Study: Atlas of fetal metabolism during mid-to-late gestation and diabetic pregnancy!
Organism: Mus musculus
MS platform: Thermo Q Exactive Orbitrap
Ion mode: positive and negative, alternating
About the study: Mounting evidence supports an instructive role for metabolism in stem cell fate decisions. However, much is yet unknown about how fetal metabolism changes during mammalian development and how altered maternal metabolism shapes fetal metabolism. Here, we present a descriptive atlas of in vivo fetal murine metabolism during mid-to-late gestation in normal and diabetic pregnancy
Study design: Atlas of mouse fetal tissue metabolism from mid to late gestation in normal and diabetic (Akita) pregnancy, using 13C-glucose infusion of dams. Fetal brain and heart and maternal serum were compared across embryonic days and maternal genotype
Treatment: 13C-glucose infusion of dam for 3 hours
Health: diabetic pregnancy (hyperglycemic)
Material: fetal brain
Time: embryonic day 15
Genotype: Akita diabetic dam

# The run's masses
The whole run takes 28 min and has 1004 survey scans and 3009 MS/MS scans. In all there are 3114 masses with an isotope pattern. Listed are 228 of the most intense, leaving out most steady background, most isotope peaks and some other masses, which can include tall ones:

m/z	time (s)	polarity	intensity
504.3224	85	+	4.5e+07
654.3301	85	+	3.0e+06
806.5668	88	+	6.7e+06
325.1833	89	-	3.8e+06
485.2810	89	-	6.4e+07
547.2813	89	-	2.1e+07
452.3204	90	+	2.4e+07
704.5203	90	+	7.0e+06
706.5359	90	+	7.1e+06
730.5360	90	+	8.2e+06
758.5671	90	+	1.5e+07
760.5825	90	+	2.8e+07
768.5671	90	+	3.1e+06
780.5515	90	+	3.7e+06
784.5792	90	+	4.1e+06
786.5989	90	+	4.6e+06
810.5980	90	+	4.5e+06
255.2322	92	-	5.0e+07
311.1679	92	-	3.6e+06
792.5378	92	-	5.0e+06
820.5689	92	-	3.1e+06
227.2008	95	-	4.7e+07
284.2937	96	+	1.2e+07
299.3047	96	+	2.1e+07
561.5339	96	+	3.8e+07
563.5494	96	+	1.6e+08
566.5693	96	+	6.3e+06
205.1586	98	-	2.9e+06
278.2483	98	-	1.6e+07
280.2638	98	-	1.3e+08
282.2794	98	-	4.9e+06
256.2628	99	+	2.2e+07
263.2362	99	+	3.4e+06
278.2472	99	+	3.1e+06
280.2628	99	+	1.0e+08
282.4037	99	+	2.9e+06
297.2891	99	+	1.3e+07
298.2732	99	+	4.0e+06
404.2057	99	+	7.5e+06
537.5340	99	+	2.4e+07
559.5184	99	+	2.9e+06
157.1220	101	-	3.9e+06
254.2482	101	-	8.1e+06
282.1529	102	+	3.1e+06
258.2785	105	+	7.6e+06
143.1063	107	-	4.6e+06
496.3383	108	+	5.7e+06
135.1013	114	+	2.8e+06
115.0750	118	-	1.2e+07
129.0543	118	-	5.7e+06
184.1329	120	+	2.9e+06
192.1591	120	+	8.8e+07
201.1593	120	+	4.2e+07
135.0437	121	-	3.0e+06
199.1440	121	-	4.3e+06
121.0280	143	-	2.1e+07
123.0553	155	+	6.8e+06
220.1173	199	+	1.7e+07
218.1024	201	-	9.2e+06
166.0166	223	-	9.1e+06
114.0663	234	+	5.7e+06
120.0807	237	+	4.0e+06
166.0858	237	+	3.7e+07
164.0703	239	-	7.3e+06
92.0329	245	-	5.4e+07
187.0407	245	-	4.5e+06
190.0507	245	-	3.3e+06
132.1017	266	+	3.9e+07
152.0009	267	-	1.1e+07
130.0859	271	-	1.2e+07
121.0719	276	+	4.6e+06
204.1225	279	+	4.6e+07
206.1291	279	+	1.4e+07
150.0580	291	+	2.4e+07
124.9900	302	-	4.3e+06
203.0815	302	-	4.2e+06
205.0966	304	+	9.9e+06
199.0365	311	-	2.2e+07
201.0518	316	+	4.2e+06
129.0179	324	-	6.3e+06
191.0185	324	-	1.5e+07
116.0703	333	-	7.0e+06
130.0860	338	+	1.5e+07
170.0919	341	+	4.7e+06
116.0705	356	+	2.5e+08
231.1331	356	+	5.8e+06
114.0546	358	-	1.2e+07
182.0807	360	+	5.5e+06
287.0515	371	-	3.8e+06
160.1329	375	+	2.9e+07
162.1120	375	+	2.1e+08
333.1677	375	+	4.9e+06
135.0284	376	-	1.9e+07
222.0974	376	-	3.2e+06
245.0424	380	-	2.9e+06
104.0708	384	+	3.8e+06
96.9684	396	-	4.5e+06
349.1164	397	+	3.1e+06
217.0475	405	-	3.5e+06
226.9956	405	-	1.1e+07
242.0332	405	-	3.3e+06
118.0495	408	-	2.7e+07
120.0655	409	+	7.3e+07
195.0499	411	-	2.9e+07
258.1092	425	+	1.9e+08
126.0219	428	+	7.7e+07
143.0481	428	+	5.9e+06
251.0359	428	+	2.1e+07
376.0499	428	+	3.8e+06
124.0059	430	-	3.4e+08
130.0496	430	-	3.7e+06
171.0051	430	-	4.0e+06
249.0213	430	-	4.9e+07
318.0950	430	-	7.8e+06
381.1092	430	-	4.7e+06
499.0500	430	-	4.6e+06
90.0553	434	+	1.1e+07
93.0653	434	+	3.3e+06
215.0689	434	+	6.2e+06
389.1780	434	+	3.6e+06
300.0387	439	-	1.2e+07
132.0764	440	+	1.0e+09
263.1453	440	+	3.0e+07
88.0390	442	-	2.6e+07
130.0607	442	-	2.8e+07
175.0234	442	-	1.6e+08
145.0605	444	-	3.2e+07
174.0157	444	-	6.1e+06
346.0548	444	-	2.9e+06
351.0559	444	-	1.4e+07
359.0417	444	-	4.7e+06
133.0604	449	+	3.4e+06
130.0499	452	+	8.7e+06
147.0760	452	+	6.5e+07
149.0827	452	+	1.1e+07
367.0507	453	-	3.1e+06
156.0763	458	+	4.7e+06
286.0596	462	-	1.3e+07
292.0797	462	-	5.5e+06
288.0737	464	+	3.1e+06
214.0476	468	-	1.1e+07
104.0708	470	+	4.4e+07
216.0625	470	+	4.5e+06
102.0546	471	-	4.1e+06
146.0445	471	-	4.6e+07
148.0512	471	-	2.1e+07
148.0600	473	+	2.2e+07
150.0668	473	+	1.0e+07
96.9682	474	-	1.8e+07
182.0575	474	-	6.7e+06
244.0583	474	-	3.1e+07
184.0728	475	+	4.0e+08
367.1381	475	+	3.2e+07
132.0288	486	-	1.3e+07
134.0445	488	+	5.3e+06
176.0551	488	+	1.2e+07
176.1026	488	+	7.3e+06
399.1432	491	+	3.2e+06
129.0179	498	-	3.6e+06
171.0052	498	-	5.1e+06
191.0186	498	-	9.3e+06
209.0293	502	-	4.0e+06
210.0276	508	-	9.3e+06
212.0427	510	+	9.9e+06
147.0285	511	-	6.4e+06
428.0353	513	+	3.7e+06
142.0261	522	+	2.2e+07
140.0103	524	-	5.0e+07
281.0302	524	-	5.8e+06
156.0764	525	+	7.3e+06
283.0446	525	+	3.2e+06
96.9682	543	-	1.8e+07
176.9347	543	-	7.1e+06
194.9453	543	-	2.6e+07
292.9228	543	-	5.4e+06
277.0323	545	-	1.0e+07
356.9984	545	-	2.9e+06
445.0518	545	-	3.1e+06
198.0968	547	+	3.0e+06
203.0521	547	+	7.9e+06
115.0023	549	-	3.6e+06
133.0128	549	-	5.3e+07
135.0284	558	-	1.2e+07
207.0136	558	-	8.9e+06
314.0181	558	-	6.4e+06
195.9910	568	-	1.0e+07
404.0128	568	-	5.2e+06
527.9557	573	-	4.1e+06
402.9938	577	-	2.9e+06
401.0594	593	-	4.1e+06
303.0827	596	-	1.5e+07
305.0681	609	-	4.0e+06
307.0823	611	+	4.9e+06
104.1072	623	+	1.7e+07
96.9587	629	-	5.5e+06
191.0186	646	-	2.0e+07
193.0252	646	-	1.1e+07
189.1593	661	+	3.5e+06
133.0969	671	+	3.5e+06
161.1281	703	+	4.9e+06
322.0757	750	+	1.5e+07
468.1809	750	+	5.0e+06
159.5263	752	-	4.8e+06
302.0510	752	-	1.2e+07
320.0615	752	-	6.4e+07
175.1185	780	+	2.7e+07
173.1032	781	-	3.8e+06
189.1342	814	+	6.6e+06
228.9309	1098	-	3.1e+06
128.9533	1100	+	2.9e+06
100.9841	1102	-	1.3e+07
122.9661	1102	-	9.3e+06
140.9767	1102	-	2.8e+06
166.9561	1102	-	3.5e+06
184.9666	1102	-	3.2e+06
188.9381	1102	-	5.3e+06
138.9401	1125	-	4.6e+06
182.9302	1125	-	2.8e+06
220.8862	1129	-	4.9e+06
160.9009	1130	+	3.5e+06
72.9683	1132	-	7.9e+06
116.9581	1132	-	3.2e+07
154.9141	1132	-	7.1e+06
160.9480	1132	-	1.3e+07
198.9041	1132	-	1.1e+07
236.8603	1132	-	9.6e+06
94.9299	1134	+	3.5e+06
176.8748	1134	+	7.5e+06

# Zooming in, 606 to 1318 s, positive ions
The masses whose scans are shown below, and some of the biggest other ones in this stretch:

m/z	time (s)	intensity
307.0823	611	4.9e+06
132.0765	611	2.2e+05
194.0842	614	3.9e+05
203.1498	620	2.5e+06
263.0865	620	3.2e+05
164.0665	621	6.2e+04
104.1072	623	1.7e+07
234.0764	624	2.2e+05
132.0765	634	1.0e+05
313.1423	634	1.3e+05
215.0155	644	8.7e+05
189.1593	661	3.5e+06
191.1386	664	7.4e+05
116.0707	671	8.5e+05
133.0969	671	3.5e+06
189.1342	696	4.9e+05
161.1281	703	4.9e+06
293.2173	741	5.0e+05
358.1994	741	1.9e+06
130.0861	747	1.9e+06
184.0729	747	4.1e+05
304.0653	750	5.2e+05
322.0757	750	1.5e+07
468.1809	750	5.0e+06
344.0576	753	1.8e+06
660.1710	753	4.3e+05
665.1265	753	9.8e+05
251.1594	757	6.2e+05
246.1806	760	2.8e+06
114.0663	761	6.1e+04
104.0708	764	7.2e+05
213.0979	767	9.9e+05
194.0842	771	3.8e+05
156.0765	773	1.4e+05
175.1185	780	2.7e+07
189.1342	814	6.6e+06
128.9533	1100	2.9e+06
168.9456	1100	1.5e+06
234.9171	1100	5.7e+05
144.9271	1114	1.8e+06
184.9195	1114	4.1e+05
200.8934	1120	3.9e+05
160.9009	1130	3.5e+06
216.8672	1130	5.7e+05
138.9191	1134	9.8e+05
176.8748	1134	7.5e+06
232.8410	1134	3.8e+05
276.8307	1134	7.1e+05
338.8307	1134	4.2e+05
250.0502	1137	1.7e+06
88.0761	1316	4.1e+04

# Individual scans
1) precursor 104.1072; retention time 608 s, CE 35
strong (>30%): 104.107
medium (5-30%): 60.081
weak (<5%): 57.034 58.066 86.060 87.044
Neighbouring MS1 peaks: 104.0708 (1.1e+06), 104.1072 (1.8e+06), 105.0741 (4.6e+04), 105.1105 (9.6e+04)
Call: [M]+ of C5H14NO, probably Choline, C[N+](C)(C)CCO. Class: Organonitrogen compounds. A better scan would help confirm this.
Candidates for C5H14NO [M]+, with the chance of each:
  Choline, C[N+](C)(C)CCO (83%)
  other (17%)
Peak formulas, by exact mass:
  m/z 104.107 C5H14NO+ (precursor)
  m/z 60.081 C3H10N+ protonated trimethylamine
  m/z 58.066 C3H8N+ dimethyliminium
  m/z 57.034 C3H5O+

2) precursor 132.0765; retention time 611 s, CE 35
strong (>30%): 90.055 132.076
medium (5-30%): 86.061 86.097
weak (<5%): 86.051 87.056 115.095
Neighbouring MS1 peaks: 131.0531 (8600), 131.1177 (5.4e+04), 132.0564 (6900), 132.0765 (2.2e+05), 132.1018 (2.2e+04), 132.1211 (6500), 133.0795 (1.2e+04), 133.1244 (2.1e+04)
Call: [M+H]+ of C4H9N3O2; best candidate, uncertain: Creatine, CN(CC(=O)O)C(=N)N. Class: Carboxylic acids and derivatives.
Candidates for C4H9N3O2 [M+H]+, with the chance of each:
  Creatine, CN(CC(=O)O)C(=N)N (68%)
  other (32%)
Peak formulas, by exact mass:
  m/z 132.076 C4H10N3O2+ (precursor)
  m/z 90.055 C3H8NO2+ (CH2N2 lost)

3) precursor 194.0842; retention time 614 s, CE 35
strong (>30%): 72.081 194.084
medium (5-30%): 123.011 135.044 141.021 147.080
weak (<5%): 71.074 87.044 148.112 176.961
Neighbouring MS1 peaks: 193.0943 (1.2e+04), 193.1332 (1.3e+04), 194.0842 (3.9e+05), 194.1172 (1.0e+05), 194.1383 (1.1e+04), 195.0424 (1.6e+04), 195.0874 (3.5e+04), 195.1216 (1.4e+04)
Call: Ion formula probably C7H16NO3S+.
Peak formulas, by exact mass:
  m/z 194.084 C7H16NO3S+ (precursor)
  m/z 123.011 C3H7O3S+ (C4H9N lost)
  m/z 87.044 C4H7O2+
  m/z 72.081 C4H10N+

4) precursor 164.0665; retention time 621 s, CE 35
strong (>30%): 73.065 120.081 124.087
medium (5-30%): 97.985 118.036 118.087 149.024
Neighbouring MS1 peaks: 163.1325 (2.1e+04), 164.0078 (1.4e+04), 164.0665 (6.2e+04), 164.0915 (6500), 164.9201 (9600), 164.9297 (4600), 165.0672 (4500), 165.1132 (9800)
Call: Not annotated.

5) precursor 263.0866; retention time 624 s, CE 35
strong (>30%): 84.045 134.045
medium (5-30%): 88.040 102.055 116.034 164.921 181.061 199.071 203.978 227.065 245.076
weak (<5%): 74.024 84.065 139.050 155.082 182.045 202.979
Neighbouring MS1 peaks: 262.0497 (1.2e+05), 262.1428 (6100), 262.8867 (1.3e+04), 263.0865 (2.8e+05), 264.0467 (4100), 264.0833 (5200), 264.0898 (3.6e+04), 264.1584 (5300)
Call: Likely NC(CCC(=O)O)C(=O)NC(CC(=O)O)C(=O)O or a close isomer (C9H14N2O7, [M+H]+). Class: Carboxylic acids and derivatives.
Peak formulas, by exact mass:
  m/z 245.076 C9H13N2O6+ (H2O lost)
  m/z 227.065 C9H11N2O5+ (2 H2O lost)
  m/z 199.071 C8H11N2O4+ (CH2O2 + H2O lost)
  m/z 182.045 C8H8NO4+
  m/z 181.061 C8H9N2O3+
  m/z 134.045 C4H8NO4+
  m/z 116.034 C4H6NO3+
  m/z 102.055 C4H8NO2+
  m/z 88.040 C3H6NO2+
  m/z 84.045 C4H6NO+

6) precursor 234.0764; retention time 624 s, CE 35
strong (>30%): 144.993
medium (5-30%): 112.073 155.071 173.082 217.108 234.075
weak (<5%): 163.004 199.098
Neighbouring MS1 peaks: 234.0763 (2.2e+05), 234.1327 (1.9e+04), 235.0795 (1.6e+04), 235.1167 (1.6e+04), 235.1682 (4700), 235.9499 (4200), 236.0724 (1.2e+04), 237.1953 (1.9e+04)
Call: [M+Na]+ of C7H17NO4S; best candidate, uncertain: C[N+](C)(CCO)CCCS(=O)(=O)[O-]. Class: Organic sulfonic acids and derivatives.
Candidates for C7H17NO4S [M+Na]+, with the chance of each:
  C[N+](C)(CCO)CCCS(=O)(=O)[O-] (59%)
  other (41%)
Peak formulas, by exact mass:
  m/z 234.075 C7H17NNaO4S+ (precursor)
  m/z 144.993 C3H6NaO3S+ (C4H11NO lost)
  m/z 112.073 C4H11NNaO+

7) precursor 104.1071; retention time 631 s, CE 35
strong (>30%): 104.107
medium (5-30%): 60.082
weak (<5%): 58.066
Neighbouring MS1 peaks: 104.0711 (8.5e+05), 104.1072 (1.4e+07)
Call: Ion formula probably C5H14NO+.
Peak formulas, by exact mass:
  m/z 104.107 C5H14NO+ (precursor)
  m/z 60.082 C3H10N+ (C2H4O lost)
  m/z 58.066 C3H8N+ (C2H6O lost)

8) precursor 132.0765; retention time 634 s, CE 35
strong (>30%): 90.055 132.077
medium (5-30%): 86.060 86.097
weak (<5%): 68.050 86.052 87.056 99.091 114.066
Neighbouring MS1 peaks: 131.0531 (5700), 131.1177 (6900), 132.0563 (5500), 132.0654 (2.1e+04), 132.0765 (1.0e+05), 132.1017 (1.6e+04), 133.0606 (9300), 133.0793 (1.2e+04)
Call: [M+H]+ of C4H9N3O2; best candidate, uncertain: Creatine, CN(CC(=O)O)C(=N)N. Class: Carboxylic acids and derivatives.
Candidates for C4H9N3O2 [M+H]+, with the chance of each:
  Creatine, CN(CC(=O)O)C(=N)N (68%)
  other (32%)
Peak formulas, by exact mass:
  m/z 132.077 C4H10N3O2+ (precursor)
  m/z 90.055 C3H8NO2+ (CH2N2 lost)

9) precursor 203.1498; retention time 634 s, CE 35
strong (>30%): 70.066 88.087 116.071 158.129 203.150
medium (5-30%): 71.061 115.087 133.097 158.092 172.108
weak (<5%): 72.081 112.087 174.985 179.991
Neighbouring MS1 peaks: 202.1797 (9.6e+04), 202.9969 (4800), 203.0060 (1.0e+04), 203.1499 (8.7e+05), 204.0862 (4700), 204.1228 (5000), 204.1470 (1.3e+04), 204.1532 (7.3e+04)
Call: [M+H]+ of C8H18N4O2; best candidate, uncertain: Symmetric dimethylarginine, CN=C(NC)NCCCC(N)C(=O)O. Class: Carboxylic acids and derivatives.
Candidates for C8H18N4O2 [M+H]+, with the chance of each:
  Symmetric dimethylarginine, CN=C(NC)NCCCC(N)C(=O)O (53%)
  N,N-dimethylarginine, [H]N=C(NCCCC(N)C(=O)O)N(C)C (12%)
  other (35%)
Peak formulas, by exact mass:
  m/z 203.150 C8H19N4O2+ (precursor)
  m/z 172.108 C7H14N3O2+ (CH5N lost)
  m/z 158.129 C7H16N3O+ (CH3NO lost)
  m/z 158.092 C6H12N3O2+ (C2H7N lost)
  m/z 133.097 C5H13N2O2+ (C3H6N2 lost)
  m/z 116.071 C5H10NO2+ (C3H9N3 lost)
  m/z 115.087 C5H11N2O+ (C3H8N2O lost)
  m/z 88.087 C3H10N3+
  m/z 72.081 C4H10N+
  m/z 71.061 C3H7N2+
  m/z 70.066 C4H8N+

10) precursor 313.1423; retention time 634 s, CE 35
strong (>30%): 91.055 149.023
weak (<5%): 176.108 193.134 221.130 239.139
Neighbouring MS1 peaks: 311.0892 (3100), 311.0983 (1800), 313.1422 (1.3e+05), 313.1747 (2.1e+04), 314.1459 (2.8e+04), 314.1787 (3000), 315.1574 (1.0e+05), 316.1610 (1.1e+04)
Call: Likely Benzyl butyl phthalate, CCCCOC(=O)c1ccccc1C(=O)OCc1ccccc1 or a close isomer (C19H20O4, [M+H]+). Class: Benzene and substituted derivatives.
Peak formulas, by exact mass:
  m/z 149.023 C8H5O3+
  m/z 91.055 C7H7+

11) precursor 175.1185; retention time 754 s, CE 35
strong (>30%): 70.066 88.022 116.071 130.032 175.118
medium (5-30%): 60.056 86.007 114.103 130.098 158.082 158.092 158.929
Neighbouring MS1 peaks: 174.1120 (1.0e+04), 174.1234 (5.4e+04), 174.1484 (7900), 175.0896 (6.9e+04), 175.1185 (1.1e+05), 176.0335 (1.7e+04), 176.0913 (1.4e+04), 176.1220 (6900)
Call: [M+H]+ of C6H14N4O2, probably Arginine, NC(N)=NCCCC(N)C(=O)O.
Candidates for C6H14N4O2 [M+H]+, with the chance of each:
  Arginine, NC(N)=NCCCC(N)C(=O)O (89%)
  other (11%)
Peak formulas, by exact mass:
  m/z 175.118 C6H15N4O2+ (precursor)
  m/z 158.092 C6H12N3O2+ (NH3 lost)
  m/z 130.098 C5H12N3O+ (CH3NO lost)
  m/z 116.071 C5H10NO2+ (CH5N3 lost)
  m/z 114.103 C5H12N3+ (CH3NO2 lost)
  m/z 70.066 C4H8N+

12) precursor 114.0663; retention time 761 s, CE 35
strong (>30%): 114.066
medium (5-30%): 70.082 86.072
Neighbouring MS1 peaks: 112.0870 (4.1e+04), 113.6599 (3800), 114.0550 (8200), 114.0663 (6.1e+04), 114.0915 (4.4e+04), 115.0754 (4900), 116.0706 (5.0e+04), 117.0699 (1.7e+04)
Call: The ion is C4H8N3O+. A better scan would help confirm this.
Candidates, with the chance of each:
  Creatine, CN(CC(=O)O)C(=N)N as [M+H-H2O]+ (22%)
  Creatinine, CN1CC(=O)NC1=N as [M+H]+ (5%)
  4-amino-3-methyl-1,4-dihydropyrazol-5-one, CC1=NNC(=O)C1N as [M+H]+ (3%)
  other (70%)
Peak formulas, by exact mass:
  m/z 114.066 C4H8N3O+ (precursor)
  m/z 86.072 C3H8N3+ (CO lost)

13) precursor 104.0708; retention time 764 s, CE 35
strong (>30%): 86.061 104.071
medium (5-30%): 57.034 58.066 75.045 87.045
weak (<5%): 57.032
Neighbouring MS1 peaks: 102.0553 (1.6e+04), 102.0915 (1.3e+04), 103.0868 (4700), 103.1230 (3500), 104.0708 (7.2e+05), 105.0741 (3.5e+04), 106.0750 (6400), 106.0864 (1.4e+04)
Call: [M+H]+ of C4H9NO2; best candidate, uncertain: 3-aminoisobutanoic acid, CC(CN)C(=O)O.
Candidates for C4H9NO2 [M+H]+, with the chance of each:
  3-aminoisobutanoic acid, CC(CN)C(=O)O (61%)
  other (39%)
Peak formulas, by exact mass:
  m/z 104.071 C4H10NO2+ (precursor)
  m/z 86.061 C4H8NO+ (H2O lost)
  m/z 75.045 C3H7O2+ (CH3N lost)
  m/z 57.034 C3H5O+ (CH5NO lost)

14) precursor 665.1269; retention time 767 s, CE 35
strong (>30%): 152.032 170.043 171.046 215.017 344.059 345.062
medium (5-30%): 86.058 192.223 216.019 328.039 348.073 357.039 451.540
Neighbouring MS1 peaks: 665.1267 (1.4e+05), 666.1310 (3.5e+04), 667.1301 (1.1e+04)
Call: Ion formula probably C22H30N2NaO20+.
Candidates for C11H15NO10 [2M+Na]+, with the chance of each:
  O=C(O)CCC(NC(=O)CC(O)(CC(=O)O)C(=O)O)C(=O)O (19%)
  NC(CCC(=O)OC(CC(=O)O)(CC(=O)O)C(=O)O)C(=O)O (6%)
  NC(CCC(=O)O)C(=O)OC(CC(=O)O)(CC(=O)O)C(=O)O (4%)
  O=C(O)CCC(NC(=O)C(O)(CC(=O)O)CC(=O)O)C(=O)O (4%)
  other (67%)
Peak formulas, by exact mass:
  m/z 348.073 C19H12N2O5+•
  m/z 344.059 C11H15NNaO10+
  m/z 215.017 C6H8NaO7+
  m/z 170.043 C5H9NNaO4+
  m/z 152.032 C5H7NNaO3+

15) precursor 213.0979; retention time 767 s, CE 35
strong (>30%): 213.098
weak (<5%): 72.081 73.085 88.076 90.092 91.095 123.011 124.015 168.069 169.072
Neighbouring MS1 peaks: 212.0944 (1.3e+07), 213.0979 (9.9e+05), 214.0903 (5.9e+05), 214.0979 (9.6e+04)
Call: The ion is C7H18NO4S+. The selected precursor is its M+1 isotope peak.

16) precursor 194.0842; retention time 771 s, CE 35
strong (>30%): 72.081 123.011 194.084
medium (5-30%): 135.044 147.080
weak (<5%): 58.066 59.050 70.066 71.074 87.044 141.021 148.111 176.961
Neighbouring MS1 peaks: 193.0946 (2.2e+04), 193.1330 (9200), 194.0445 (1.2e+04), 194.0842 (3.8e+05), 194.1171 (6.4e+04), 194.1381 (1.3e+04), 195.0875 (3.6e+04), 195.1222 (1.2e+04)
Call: Ion formula probably C7H16NO3S+.
Peak formulas, by exact mass:
  m/z 194.084 C7H16NO3S+ (precursor)
  m/z 123.011 C3H7O3S+ (C4H9N lost)
  m/z 87.044 C4H7O2+
  m/z 72.081 C4H10N+

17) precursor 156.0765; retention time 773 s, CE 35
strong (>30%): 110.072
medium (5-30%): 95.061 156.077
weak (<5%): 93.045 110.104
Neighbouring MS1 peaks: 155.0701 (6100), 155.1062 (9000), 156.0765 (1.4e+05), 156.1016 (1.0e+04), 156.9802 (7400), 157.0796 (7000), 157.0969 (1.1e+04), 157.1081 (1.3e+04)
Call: [M+H]+ of C6H9N3O2, probably histidine, NC(Cc1c[nH]cn1)C(=O)O.
Candidates for C6H9N3O2 [M+H]+, with the chance of each:
  histidine, NC(Cc1c[nH]cn1)C(=O)O (90%)
  other (10%)
Peak formulas, by exact mass:
  m/z 156.077 C6H10N3O2+ (precursor)
  m/z 110.072 C5H8N3+ histidine immonium
  m/z 95.061 C5H7N2+ (CH3NO2 lost)

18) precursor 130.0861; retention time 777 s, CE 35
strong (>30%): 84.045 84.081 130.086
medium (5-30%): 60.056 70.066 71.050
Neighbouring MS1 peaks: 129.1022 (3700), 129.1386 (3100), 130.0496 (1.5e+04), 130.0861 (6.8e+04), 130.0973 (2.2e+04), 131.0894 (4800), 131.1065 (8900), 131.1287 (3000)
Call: [M+H]+ of C6H11NO2; best candidate, uncertain: Pipecolic acid, O=C(O)C1CCCCN1. Class: Carboxylic acids and derivatives.
Candidates for C6H11NO2 [M+H]+, with the chance of each:
  Pipecolic acid, O=C(O)C1CCCCN1 (69%)
  other (31%)
Peak formulas, by exact mass:
  m/z 130.086 C6H12NO2+ (precursor)
  m/z 84.081 C5H10N+ (CH2O2 lost)
  m/z 84.045 C4H6NO+ (C2H6O lost)
  m/z 71.050 C4H7O+ (C2H5NO lost)
  m/z 70.066 C4H8N+ (C2H4O2 lost)

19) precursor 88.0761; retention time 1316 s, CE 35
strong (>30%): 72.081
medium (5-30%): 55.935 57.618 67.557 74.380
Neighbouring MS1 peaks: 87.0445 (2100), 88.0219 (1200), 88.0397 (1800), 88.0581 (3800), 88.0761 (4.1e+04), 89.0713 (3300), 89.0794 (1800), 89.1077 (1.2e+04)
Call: Ion formula probably C4H10NO+.

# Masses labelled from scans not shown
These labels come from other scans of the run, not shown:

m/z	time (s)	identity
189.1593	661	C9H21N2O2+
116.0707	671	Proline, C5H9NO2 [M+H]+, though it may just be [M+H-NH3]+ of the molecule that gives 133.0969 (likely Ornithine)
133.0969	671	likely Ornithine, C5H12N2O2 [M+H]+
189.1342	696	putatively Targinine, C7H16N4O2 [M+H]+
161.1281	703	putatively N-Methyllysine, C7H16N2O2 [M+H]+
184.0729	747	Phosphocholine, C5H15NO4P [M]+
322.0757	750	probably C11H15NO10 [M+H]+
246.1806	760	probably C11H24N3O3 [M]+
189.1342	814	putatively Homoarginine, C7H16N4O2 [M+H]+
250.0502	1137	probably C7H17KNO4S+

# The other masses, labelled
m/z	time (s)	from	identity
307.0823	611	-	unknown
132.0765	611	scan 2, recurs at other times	tentatively Creatine, C4H9N3O2 [M+H]+ (perhaps background, or a peak's tail)
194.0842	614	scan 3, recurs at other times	tentatively C7H16NO3S+ (perhaps background, or a peak's tail)
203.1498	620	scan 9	tentatively Symmetric dimethylarginine, C8H18N4O2 [M+H]+
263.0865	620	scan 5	likely NC(CCC(=O)O)C(=O)NC(CC(=O)O)C(=O)O or an isomer, C9H14N2O7 [M+H]+
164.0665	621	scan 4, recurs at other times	unknown (perhaps background, or a peak's tail)
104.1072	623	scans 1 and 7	likely Choline, C5H14NO [M]+
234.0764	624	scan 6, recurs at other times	tentatively C[N+](C)(CCO)CCCS(=O)(=O)[O-], C7H17NO4S [M+Na]+, usually a lab contaminant (perhaps background, or a peak's tail)
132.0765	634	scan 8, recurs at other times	tentatively Creatine, C4H9N3O2 [M+H]+ (perhaps background, or a peak's tail)
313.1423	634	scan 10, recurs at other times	likely Benzyl butyl phthalate or an isomer, C19H20O4 [M+H]+, usually a lab contaminant (perhaps background, or a peak's tail)
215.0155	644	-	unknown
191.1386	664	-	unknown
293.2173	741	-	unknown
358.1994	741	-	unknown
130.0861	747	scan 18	tentatively Pipecolic acid, C6H11NO2 [M+H]+
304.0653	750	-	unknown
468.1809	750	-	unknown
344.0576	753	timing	probably [M+Na]+ of the molecule that gives 322.0757 (C11H15NO10)
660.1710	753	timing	probably [2M+NH4]+ of the molecule that gives 322.0757 (C11H15NO10)
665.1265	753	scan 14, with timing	probably [2M+Na]+ of the molecule that gives 322.0757 (C11H15NO10)
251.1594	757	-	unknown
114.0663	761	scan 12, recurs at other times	probably C4H8N3O+ (perhaps background, or a peak's tail)
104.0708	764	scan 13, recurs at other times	tentatively 3-aminoisobutanoic acid, C4H9NO2 [M+H]+ (perhaps background, or a peak's tail)
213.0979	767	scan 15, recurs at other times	perhaps an isotope peak of C7H18NO4S+ (perhaps background, or a peak's tail)
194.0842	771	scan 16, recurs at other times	tentatively C7H16NO3S+ (perhaps background, or a peak's tail)
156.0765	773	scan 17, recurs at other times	likely histidine, C6H9N3O2 [M+H]+ (perhaps background, or a peak's tail)
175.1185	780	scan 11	likely Arginine, C6H14N4O2 [M+H]+
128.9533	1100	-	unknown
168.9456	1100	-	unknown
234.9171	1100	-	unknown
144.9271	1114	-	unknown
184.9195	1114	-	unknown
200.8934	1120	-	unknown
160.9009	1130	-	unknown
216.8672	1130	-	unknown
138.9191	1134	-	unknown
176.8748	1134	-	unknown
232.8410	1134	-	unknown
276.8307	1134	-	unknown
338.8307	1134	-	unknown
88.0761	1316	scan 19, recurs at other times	tentatively C4H10NO+ (perhaps background, or a peak's tail)

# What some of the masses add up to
- At 750 s, 4 masses probably come from one molecule, C11H15NO10: 322.0757 [M+H]+, 344.0576 [M+Na]+, 665.1265 [2M+Na]+ and 660.1710 [2M+NH4]+.